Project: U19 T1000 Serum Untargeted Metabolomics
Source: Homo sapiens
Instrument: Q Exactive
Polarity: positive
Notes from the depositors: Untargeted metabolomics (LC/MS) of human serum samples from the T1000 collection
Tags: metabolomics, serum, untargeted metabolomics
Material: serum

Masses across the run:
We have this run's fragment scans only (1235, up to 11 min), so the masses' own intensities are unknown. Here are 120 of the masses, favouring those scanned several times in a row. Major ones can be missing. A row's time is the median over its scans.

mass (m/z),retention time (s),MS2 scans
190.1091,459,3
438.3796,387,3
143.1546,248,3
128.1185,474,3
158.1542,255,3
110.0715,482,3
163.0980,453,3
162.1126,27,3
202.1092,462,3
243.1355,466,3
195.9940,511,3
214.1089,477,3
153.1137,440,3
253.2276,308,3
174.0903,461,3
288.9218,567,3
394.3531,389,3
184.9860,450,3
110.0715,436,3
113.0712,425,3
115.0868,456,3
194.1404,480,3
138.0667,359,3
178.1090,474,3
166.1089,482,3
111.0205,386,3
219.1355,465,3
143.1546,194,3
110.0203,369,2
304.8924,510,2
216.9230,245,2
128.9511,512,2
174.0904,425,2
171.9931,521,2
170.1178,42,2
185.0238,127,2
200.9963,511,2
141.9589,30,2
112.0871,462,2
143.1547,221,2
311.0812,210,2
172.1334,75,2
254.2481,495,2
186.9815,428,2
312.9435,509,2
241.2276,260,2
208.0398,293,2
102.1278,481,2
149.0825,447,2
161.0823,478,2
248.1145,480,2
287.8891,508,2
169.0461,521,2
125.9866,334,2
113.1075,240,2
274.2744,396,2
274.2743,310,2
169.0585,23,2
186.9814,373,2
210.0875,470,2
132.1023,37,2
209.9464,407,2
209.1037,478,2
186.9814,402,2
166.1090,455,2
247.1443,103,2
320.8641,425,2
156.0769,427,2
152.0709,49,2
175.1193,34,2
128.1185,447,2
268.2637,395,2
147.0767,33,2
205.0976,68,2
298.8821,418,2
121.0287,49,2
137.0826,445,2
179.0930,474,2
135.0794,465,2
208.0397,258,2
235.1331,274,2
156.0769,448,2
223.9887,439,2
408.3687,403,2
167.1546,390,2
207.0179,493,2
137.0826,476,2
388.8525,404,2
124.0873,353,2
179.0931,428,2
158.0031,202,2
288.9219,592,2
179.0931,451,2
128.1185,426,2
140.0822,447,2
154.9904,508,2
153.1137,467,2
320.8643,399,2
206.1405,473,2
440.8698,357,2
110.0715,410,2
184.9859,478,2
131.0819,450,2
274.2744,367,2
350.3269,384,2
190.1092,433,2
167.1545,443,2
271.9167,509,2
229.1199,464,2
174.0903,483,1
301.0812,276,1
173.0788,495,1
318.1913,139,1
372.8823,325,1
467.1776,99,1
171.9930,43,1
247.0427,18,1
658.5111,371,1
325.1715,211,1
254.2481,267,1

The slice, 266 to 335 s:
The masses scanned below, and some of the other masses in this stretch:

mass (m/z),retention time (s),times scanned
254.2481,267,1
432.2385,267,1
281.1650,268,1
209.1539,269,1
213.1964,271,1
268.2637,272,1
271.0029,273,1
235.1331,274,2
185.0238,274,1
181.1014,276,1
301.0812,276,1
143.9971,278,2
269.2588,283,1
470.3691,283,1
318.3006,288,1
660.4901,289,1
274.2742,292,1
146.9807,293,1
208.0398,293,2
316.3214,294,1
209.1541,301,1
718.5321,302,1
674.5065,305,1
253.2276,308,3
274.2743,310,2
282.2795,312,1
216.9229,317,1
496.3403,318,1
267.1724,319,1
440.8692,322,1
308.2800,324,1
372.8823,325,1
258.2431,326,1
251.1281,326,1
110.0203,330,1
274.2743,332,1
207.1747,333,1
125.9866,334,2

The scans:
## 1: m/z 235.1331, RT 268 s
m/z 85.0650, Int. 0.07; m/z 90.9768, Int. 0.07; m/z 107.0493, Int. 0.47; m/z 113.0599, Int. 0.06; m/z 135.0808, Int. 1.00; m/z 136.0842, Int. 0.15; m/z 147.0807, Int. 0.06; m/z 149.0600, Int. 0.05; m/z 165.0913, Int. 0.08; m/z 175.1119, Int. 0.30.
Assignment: C14H19O3+; most likely C14H18O3 as [M+H]+. No structure assigned. Confidence 0.82.
Peaks:
  85.0650: C5H9O+
  107.0493: C7H7O+
  113.0599: C6H9O2+
  135.0808: C9H11O+
  147.0807: C10H11O+ loss of C4H8O2
  149.0600: C9H9O2+ loss of C5H10O
  165.0913: C10H13O2+ loss of C4H6O
  175.1119: C12H15O+ loss of C2H4O2

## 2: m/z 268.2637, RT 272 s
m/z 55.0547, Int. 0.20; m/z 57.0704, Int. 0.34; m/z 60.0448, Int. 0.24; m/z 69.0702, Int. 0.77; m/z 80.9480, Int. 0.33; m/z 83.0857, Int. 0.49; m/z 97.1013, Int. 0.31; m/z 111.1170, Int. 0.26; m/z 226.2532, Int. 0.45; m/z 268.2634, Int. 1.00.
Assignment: C17H34NO+; most likely C17H33NO as [M+H]+. No structure assigned. Confidence 0.75.
Peaks:
  55.0547: C4H7+
  57.0704: C4H9+
  60.0448: C2H6NO+
  69.0702: C5H9+
  83.0857: C6H11+
  97.1013: C7H13+
  111.1170: C8H15+
  226.2532: C15H32N+ loss of C2H2O
  268.2634: C17H34NO+ precursor
Ranked candidates for C17H33NO [M+H]+:
  N-[(E)-pentadec-2-enyl]acetamide, CCCCCCCCCCCCC=CCNC(C)=O 0.26
  none of these 0.74

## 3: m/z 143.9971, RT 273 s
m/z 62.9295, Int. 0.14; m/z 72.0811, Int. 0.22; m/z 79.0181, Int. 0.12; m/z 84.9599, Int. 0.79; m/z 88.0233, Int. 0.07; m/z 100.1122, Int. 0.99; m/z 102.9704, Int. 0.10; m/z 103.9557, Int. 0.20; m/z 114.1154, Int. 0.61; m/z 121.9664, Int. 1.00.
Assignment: Fragments with one fitting formula: 79.0181 C5H3O+.

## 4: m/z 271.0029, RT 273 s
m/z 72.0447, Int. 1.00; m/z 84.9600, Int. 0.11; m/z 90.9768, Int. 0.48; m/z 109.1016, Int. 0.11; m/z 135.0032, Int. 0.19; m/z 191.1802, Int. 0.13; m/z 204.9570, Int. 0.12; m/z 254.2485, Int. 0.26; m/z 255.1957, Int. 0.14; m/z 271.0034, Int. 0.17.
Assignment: Best ion formula, uncertain: C10H11N2OS3+.

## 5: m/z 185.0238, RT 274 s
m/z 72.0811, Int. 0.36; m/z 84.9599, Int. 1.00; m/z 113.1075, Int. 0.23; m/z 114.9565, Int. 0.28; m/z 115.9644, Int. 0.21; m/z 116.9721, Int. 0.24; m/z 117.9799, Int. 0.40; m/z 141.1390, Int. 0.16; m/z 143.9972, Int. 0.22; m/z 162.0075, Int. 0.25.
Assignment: No confident match or formula.

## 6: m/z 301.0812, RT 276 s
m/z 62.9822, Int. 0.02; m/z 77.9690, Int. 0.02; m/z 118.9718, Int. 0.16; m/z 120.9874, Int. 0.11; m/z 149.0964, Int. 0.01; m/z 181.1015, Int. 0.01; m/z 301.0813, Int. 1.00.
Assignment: [M+H-H2O]+ of C16H15FN2O2S; best candidate, uncertain: Atreleuton, CC(C#Cc1ccc(Cc2ccc(F)cc2)s1)N(O)C(N)=O. Confidence 0.61.
Peaks:
  118.9718: C2FN2OS+
  120.9874: C2H2FN2OS+
  181.1015: C14H13+
  301.0813: C16H14FN2OS+ precursor

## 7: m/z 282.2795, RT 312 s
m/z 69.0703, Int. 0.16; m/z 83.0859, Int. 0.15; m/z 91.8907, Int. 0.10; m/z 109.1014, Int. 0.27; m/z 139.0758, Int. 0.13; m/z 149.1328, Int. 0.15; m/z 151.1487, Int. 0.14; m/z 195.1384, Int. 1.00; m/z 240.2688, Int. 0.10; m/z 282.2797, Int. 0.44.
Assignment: Best ion formula, uncertain: C18H36NO+.

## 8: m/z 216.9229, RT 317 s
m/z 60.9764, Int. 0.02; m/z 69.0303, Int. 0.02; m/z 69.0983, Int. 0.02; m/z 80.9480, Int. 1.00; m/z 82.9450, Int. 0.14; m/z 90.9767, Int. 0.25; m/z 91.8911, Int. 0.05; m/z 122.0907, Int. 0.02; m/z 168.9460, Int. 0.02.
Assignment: Probably not a sample metabolite as such: salt cluster ion, C2O2ClF3Na3+. Confidence 0.97.

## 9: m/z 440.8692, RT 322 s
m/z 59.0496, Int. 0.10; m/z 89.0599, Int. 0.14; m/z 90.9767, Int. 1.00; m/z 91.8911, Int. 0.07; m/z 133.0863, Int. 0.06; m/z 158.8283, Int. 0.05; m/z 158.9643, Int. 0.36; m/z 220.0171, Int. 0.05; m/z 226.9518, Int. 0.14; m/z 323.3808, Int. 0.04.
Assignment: Reads as inorganic or metal-containing ion. This scan alone may not settle the call. Confidence 0.78.

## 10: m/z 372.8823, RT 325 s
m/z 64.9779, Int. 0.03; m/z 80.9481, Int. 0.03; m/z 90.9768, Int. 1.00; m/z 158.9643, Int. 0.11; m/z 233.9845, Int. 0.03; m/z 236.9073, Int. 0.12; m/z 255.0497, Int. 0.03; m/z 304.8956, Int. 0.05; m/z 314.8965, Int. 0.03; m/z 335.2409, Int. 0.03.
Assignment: Reads as inorganic or metal-containing ion. Confidence 0.80.

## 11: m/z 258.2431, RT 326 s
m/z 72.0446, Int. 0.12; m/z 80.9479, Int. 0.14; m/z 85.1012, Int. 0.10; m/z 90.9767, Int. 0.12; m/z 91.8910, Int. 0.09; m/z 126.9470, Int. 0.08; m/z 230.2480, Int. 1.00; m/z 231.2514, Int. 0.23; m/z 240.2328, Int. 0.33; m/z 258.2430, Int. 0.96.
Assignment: Composition C15H32NO2+; not identified further. This scan alone may not settle the call. Confidence 0.95.
Peaks:
  72.0446: C3H6NO+
  85.1012: C6H13+
  230.2480: C14H32NO+ loss of CO
  240.2328: C15H30NO+ loss of H2O
  258.2430: C15H32NO2+ precursor

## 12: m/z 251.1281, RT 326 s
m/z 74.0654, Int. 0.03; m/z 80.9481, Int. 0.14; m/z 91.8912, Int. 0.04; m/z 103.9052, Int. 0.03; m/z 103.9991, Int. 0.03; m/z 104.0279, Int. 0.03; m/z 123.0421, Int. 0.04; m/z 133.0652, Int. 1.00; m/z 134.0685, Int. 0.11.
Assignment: C14H19O4+; most likely C14H18O4 as [M+H]+. No structure assigned. Confidence 0.89.
Peaks:
  133.0652: C9H9O+
Ranked candidates for C14H18O4 [M+H]+:
  Cinoxate, CCOCCOC(=O)C=Cc1ccc(OC)cc1 0.49
  none of these 0.51

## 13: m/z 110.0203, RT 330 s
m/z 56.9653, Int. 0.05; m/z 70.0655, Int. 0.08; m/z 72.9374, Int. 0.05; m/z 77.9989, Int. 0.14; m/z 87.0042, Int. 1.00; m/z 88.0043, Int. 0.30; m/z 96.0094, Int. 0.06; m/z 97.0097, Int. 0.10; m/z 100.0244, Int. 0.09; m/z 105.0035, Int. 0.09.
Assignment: Reads as inorganic or metal-containing ion. Confidence 0.91.

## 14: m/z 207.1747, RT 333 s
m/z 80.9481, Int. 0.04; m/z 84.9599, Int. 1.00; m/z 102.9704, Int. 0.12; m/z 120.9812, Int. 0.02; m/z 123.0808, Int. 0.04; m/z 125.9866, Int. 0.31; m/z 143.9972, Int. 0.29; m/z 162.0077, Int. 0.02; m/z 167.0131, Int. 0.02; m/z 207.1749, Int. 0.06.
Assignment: Composition C14H23O+; not identified further. This scan alone may not settle the call. Much of the strong signal is not assigned to this ion.

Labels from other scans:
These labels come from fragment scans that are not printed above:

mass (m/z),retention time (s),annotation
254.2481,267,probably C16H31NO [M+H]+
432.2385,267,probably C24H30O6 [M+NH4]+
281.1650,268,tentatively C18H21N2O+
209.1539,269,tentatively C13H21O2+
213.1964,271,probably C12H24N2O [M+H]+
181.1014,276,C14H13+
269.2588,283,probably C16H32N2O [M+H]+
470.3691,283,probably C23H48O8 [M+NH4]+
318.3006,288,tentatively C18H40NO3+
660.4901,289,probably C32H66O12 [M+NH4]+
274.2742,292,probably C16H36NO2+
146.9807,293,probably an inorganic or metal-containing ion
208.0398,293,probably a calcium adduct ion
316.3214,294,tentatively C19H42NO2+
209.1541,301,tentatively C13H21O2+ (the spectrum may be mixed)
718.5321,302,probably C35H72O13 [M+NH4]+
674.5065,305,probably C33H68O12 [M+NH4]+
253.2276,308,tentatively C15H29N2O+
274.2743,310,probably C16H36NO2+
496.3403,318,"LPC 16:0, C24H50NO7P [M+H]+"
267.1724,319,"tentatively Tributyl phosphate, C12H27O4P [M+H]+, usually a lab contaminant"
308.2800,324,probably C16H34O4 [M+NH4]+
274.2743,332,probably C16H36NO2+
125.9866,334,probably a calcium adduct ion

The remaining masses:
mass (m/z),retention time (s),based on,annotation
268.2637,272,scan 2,probably C17H33NO [M+H]+
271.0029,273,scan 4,tentatively C10H11N2OS3+
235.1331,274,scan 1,probably C14H18O3 [M+H]+
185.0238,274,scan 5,not assigned
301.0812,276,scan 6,"tentatively Atreleuton, C16H15FN2O2S [M+H-H2O]+"
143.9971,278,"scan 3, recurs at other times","not assigned (perhaps background, or a peak's tail)"
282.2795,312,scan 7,tentatively C18H36NO+
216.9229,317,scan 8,probably a salt cluster ion
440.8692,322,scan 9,probably an inorganic or metal-containing ion
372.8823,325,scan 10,probably an inorganic or metal-containing ion
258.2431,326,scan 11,probably C15H32NO2+
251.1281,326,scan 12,probably C14H18O4 [M+H]+
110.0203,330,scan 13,probably an inorganic or metal-containing ion
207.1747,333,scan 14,probably C14H23O+ (the spectrum may be mixed)